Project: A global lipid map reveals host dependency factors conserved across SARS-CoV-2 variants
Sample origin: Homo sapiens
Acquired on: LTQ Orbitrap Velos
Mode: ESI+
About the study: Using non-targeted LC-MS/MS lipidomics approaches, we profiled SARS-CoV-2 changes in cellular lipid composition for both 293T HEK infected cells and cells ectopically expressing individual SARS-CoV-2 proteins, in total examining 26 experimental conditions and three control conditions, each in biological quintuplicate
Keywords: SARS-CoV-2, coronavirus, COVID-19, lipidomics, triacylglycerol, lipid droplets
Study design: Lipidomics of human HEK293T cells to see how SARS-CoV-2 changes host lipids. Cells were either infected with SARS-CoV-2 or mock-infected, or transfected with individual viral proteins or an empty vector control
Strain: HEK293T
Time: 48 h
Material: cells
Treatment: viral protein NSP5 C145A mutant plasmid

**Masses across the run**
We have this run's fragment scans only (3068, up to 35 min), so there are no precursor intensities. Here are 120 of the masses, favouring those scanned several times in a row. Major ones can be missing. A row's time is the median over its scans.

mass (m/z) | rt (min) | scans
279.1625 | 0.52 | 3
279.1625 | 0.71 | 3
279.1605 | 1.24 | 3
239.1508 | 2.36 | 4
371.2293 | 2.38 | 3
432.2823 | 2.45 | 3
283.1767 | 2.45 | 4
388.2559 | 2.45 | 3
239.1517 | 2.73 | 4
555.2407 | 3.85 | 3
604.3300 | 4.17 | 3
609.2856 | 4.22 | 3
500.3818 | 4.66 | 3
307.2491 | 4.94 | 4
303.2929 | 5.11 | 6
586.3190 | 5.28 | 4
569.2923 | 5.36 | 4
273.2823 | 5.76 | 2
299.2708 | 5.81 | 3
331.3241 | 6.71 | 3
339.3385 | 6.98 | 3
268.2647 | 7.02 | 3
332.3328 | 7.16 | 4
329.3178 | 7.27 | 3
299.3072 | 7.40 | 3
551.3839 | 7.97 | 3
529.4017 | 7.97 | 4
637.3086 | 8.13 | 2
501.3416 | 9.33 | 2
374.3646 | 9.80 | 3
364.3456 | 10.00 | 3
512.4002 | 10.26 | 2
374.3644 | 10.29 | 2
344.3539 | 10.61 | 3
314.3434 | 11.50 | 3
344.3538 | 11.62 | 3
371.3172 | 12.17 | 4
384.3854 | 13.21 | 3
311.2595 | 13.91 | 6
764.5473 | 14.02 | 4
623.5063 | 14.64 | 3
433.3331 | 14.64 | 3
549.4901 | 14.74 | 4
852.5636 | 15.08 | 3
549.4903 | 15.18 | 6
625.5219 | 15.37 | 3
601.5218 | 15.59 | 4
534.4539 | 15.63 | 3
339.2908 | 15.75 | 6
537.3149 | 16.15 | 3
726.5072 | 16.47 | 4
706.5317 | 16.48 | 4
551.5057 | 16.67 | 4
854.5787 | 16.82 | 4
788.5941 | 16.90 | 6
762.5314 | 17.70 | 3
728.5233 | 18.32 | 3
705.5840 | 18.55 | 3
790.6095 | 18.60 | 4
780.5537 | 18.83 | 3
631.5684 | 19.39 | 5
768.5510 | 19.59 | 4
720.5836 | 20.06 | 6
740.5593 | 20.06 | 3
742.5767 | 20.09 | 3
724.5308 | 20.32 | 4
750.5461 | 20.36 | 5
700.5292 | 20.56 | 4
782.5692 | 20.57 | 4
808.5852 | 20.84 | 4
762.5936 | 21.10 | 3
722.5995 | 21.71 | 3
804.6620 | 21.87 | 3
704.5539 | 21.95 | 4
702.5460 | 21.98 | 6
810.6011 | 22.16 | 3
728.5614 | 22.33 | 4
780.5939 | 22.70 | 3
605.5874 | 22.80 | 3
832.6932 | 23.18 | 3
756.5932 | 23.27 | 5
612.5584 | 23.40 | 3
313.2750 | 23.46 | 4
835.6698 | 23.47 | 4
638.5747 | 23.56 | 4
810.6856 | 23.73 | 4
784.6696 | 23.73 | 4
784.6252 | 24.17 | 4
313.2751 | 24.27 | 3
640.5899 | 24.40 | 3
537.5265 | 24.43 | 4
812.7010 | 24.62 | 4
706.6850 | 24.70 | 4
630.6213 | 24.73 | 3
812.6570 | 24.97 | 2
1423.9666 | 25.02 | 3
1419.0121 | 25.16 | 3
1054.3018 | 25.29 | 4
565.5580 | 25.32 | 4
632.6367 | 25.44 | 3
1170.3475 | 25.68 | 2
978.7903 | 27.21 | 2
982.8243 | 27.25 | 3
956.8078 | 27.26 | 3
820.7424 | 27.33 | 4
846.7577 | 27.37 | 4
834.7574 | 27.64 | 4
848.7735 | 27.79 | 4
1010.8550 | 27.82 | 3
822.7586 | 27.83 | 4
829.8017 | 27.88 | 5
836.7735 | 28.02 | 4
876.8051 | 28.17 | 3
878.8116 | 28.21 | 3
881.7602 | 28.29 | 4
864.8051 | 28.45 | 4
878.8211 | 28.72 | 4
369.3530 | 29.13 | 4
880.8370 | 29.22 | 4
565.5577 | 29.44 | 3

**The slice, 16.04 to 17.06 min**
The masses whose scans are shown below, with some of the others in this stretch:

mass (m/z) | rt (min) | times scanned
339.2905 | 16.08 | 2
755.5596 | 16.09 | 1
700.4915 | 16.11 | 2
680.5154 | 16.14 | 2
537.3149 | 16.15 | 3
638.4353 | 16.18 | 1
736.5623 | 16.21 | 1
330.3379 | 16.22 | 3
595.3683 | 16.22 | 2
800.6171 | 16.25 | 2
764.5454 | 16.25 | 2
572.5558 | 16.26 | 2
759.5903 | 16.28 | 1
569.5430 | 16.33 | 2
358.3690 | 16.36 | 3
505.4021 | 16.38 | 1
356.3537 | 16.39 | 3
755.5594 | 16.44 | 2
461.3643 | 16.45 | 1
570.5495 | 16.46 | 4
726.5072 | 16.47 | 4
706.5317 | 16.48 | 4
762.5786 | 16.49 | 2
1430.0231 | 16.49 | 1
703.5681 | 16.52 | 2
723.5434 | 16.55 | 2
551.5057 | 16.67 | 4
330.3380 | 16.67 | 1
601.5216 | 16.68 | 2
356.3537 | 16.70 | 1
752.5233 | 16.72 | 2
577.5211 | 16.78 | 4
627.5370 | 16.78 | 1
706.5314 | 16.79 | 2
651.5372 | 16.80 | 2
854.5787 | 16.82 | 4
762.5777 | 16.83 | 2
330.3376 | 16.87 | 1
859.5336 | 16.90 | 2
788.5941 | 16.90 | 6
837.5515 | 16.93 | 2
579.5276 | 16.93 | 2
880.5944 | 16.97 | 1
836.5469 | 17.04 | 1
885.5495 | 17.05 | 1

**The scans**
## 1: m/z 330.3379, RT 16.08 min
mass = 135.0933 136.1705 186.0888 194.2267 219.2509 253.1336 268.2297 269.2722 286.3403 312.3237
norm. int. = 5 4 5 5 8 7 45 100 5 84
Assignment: Ion formula probably C20H44NO2+. A better scan would help confirm this.

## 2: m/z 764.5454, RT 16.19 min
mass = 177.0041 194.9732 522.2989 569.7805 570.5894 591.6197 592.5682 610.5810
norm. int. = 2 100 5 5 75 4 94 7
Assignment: Ion formula probably C40H79NO10P+. A better scan would help confirm this. Confidence 0.69.
Fragment ions:
  610.5810 = C38H76NO4+
  592.5682 = C38H74NO3+

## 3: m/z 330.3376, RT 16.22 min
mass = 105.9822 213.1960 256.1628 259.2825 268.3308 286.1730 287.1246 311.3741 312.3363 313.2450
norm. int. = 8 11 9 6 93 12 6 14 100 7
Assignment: Ion formula probably C20H44NO2+. A better scan would help confirm this. Much of the strong signal is not assigned to this ion.

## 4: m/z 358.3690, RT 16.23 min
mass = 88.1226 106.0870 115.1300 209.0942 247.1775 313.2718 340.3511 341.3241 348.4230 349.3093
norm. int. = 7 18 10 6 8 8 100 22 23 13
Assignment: Ion formula probably C22H48NO2+. A better scan would help confirm this.

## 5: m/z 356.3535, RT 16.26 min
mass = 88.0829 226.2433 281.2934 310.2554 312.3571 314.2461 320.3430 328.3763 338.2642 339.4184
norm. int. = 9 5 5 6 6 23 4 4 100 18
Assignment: Ion formula probably C22H46NO2+. Much of the strong signal is not assigned to this ion.

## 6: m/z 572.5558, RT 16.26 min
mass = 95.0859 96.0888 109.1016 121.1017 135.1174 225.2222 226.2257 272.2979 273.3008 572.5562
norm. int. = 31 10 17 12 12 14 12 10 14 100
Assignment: By mass alone: 135.1174 C10H15+, 121.1017 C9H13+, 109.1016 C8H13+, 95.0859 C7H11+. Formula: undetermined. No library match.

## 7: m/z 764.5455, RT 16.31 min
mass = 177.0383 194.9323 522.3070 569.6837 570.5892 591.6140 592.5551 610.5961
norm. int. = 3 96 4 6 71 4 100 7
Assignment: Ion formula probably C40H79NO10P+. A better scan would help confirm this.

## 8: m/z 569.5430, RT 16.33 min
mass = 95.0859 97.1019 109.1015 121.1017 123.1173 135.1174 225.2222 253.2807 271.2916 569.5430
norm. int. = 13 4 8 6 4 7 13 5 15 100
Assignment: By mass alone: 135.1174 C10H15+, 123.1173 C9H15+, 121.1017 C9H13+, 109.1015 C8H13+, 97.1019 C7H13+, 95.0859 C7H11+. Formula: undetermined. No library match.

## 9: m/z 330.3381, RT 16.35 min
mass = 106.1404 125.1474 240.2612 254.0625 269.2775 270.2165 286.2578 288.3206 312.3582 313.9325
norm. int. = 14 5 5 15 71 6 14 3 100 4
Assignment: Ion formula probably C20H44NO2+. Much of the strong signal is not assigned to this ion.

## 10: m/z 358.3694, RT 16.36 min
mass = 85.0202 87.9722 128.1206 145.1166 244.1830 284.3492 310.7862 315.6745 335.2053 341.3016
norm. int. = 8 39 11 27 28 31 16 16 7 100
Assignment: Ion formula probably C22H48NO2+. Much of the strong signal is not assigned to this ion.

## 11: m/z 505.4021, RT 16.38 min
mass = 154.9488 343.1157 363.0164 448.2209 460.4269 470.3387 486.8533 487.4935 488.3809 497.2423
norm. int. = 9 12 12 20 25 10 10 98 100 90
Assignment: Ion formula probably C30H53N2O4+. Much of the strong signal is not assigned to this ion.

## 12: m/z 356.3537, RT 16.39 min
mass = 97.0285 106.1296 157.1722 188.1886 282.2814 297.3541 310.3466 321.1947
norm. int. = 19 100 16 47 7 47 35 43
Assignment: The ion is C22H46NO2+.

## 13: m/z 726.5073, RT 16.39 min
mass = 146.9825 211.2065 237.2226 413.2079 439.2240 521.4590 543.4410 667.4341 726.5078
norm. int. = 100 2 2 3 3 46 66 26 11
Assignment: Likely formula C38H74NO8P ([M+Na]+, ion C38H74NNaO8P+). Confidence 0.87.
Fragment ions:
  726.5078 = precursor
  667.4341 = C35H65NaO8P+ (loss of C3H9N)
  543.4410 = C33H60NaO4+
  521.4590 = C33H61O4+
  146.9825 = C2H5NaO4P+

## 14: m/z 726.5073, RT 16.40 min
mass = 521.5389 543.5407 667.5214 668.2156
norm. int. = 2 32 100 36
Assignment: Ion formula probably C38H74NNaO8P+. A better scan would help confirm this. Much of the strong signal is not assigned to this ion.

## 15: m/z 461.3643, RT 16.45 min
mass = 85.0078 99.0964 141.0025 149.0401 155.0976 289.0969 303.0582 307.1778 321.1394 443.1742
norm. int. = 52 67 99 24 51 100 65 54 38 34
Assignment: The ion is C29H49O4+. A better scan would help confirm this. Much of the strong signal is not assigned to this ion.

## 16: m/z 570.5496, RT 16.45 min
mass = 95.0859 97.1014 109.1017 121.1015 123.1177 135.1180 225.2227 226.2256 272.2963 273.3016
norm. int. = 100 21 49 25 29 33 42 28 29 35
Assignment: Ion formula probably C35H72NO4+. A better scan would help confirm this. Confidence 0.62.
Fragment ions:
  272.2963 = C17H38NO+
  225.2227 = C15H29O+
  135.1180 = C10H15+
  123.1177 = C9H15+
  121.1015 = C9H13+
  109.1017 = C8H13+
  97.1014 = C7H13+
  95.0859 = C7H11+

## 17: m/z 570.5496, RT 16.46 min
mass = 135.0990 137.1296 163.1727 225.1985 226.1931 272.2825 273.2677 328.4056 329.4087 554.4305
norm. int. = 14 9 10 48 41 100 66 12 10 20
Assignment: Ion formula probably C35H72NO4+. A better scan would help confirm this. Much of the strong signal is not assigned to this ion.

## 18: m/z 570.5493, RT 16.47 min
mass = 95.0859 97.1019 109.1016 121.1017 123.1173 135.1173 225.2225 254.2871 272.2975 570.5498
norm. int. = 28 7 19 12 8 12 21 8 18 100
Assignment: Ion formula probably C35H72NO4+. A better scan would help confirm this. Confidence 0.59.
Fragment ions:
  570.5498 = precursor
  225.2225 = C15H29O+
  135.1173 = C10H15+
  123.1173 = C9H15+
  121.1017 = C9H13+
  109.1016 = C8H13+
  97.1019 = C7H13+
  95.0859 = C7H11+

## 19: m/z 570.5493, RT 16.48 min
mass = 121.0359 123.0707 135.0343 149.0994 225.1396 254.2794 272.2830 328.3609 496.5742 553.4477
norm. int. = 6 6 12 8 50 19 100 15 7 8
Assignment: Ion formula probably C35H72NO4+. A better scan would help confirm this. Much of the strong signal is not assigned to this ion.

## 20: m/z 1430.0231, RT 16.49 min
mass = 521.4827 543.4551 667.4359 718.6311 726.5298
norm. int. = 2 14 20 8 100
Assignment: Ion formula probably C76H148N2NaO16P2+. This ion alone may not settle the call. Much of the strong signal is not assigned to this ion.

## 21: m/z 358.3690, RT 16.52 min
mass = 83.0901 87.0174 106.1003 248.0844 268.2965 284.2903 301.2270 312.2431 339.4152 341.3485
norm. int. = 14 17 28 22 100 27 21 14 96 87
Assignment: Ion formula probably C22H48NO2+.

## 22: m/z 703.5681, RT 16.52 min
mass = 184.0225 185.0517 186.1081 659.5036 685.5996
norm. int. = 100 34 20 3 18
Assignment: Ion formula probably C47H75O4+. A better scan would help confirm this. Much of the strong signal is not assigned to this ion.

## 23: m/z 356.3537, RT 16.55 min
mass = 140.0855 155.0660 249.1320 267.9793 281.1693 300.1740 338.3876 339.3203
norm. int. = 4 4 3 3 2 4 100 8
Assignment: The ion is C22H46NO2+. Much of the strong signal is not assigned to this ion.

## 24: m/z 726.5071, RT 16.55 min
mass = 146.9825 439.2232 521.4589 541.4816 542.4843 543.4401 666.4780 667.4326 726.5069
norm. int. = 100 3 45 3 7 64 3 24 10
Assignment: Likely formula C38H74NO8P ([M+Na]+, ion C38H74NNaO8P+). Confidence 0.87.
Fragment ions:
  726.5069 = precursor
  667.4326 = C35H65NaO8P+ (loss of C3H9N)
  543.4401 = C33H60NaO4+
  521.4589 = C33H61O4+
  146.9825 = C2H5NaO4P+

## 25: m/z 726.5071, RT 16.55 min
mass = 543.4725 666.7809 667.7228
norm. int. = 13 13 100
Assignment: Ion formula probably C38H74NNaO8P+. A better scan would help confirm this. Much of the strong signal is not assigned to this ion.

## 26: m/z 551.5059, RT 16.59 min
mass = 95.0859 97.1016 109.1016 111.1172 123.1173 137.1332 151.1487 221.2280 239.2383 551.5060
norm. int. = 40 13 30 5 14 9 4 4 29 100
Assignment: The ion is C35H67O4+. Confidence 1.00.
Fragment ions:
  551.5060 = precursor
  239.2383 = C16H31O+
  221.2280 = C16H29+
  151.1487 = C11H19+
  137.1332 = C10H17+
  123.1173 = C9H15+
  111.1172 = C8H15+
  109.1016 = C8H13+
  97.1016 = C7H13+
  95.0859 = C7H11+

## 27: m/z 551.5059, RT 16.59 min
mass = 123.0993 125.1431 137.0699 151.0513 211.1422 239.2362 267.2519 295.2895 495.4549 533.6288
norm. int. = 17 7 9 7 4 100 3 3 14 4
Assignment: Ion formula probably C35H67O4+. A better scan would help confirm this.

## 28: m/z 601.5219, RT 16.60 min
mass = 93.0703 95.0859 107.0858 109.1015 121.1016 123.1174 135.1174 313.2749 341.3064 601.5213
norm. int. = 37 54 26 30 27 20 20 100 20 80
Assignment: Ion formula probably C39H69O4+.
Fragment ions:
  601.5213 = precursor
  341.3064 = C21H41O3+
  313.2749 = C19H37O3+
  135.1174 = C10H15+
  123.1174 = C9H15+
  121.1016 = C9H13+
  109.1015 = C8H13+
  107.0858 = C8H11+
  95.0859 = C7H11+
  93.0703 = C7H9+

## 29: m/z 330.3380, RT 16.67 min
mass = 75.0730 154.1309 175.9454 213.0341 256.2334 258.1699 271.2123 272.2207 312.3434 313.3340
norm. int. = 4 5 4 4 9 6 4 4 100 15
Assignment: Ion formula probably C20H44NO2+. Much of the strong signal is not assigned to this ion.

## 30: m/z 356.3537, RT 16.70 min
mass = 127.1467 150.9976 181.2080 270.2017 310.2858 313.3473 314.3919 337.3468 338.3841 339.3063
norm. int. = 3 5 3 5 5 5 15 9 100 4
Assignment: The ion is C22H46NO2+. Much of the strong signal is not assigned to this ion.

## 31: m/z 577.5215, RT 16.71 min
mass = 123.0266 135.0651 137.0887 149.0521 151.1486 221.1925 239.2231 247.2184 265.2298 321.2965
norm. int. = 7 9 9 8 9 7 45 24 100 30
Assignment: Ion formula probably C37H69O4+. A better scan would help confirm this. Much of the strong signal is not assigned to this ion.

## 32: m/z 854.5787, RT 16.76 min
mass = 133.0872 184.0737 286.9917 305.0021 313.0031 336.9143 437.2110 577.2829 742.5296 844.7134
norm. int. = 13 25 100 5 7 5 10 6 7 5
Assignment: Ion formula probably C43H85NO13P+. A better scan would help confirm this.

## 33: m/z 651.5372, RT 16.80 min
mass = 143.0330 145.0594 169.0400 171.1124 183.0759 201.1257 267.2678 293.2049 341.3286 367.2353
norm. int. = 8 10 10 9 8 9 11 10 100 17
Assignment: The ion is C43H71O4+. A better scan would help confirm this. Much of the strong signal is not assigned to this ion.

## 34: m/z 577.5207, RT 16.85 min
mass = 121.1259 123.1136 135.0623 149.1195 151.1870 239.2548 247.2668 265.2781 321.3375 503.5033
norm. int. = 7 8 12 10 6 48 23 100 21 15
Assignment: Ion formula probably C37H69O4+. A better scan would help confirm this. Much of the strong signal is not assigned to this ion.

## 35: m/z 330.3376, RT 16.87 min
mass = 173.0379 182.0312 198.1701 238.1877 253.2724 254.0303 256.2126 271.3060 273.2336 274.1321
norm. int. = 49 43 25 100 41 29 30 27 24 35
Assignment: Ion formula probably C20H44NO2+. A better scan would help confirm this. Much of the strong signal is not assigned to this ion.

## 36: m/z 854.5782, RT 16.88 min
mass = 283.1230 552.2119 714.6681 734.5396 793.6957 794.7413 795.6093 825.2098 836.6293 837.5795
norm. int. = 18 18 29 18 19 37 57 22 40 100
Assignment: Ion formula probably C43H85NO13P+. A better scan would help confirm this.

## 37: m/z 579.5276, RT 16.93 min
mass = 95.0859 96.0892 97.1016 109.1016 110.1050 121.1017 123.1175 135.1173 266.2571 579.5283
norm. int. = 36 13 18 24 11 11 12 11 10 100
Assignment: By mass alone: 135.1173 C10H15+, 123.1175 C9H15+, 121.1017 C9H13+, 109.1016 C8H13+, 97.1016 C7H13+, 95.0859 C7H11+. Formula: undetermined. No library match.

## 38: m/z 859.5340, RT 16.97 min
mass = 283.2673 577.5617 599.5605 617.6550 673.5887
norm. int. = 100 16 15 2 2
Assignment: Ion formula probably C43H81NaO13P+. A better scan would help confirm this. Much of the strong signal is not assigned to this ion.

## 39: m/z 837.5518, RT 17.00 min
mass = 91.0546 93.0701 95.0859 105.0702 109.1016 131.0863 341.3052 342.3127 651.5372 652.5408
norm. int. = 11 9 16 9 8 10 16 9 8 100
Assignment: The ion is C46H79NO10P+. What was isolated is the M+1 isotope of that ion.

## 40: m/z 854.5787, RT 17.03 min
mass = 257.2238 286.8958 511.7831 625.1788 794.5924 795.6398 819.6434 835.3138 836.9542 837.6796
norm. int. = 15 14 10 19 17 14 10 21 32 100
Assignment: Ion formula probably C43H85NO13P+. A better scan would help confirm this. Much of the strong signal is not assigned to this ion.

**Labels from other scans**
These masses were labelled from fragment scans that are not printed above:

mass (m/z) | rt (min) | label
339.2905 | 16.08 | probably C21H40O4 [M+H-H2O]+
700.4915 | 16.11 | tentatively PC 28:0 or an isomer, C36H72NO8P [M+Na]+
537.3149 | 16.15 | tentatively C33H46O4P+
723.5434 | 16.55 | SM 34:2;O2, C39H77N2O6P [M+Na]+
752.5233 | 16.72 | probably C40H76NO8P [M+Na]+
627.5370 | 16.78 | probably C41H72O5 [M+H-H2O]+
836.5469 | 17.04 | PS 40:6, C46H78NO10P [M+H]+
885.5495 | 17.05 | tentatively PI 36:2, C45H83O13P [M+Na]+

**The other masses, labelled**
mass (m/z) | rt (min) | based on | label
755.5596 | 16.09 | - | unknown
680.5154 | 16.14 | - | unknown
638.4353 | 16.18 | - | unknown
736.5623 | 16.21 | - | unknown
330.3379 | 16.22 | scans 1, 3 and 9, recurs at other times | tentatively C20H44NO2+ (perhaps background, or a peak's tail)
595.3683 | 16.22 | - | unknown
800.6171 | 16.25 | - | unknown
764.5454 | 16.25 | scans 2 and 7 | tentatively C40H79NO10P+
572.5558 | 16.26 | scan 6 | unknown
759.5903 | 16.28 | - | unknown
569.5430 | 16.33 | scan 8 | unknown
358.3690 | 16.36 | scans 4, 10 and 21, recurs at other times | tentatively C22H48NO2+ (perhaps background, or a peak's tail)
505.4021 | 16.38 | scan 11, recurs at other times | tentatively C30H53N2O4+ (the spectrum may be mixed) (perhaps background, or a peak's tail)
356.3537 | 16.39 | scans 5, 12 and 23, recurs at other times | tentatively C22H46NO2+ (the spectrum may be mixed) (perhaps background, or a peak's tail)
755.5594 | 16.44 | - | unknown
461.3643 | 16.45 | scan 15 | probably C29H49O4+ (the spectrum may be mixed)
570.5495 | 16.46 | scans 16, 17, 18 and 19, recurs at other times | tentatively C35H72NO4+ (perhaps background, or a peak's tail)
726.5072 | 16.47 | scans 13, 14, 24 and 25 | probably C38H74NO8P [M+Na]+
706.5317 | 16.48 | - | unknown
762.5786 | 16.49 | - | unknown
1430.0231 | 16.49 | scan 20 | tentatively C76H148N2NaO16P2+ (the spectrum may be mixed)
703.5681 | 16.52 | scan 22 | tentatively C47H75O4+ (the spectrum may be mixed)
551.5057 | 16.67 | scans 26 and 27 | C35H67O4+
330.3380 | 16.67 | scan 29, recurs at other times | tentatively C20H44NO2+ (the spectrum may be mixed) (perhaps background, or a peak's tail)
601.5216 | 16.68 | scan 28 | tentatively C39H69O4+
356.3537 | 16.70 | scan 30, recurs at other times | probably C22H46NO2+ (the spectrum may be mixed) (perhaps background, or a peak's tail)
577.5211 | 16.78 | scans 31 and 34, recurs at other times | tentatively C37H69O4+ (the spectrum may be mixed) (perhaps background, or a peak's tail)
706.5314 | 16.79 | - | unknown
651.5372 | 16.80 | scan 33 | probably C43H71O4+ (the spectrum may be mixed)
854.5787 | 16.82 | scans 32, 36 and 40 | tentatively C43H85NO13P+
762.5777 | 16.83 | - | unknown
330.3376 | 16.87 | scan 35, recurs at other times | tentatively C20H44NO2+ (the spectrum may be mixed) (perhaps background, or a peak's tail)
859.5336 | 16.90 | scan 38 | tentatively C43H81NaO13P+ (the spectrum may be mixed)
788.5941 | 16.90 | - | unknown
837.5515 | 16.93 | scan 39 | perhaps an isotope peak of C46H79NO10P+
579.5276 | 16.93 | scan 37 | unknown
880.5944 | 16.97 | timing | probably [M+NH4]+ of the molecule that gives 885.5495 (tentatively PI 36:2)

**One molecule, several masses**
- At 17.05 min, 2 masses probably come from one molecule, tentatively PI 36:2 (C45H83O13P): 885.5495 [M+Na]+ and 880.5944 [M+NH4]+.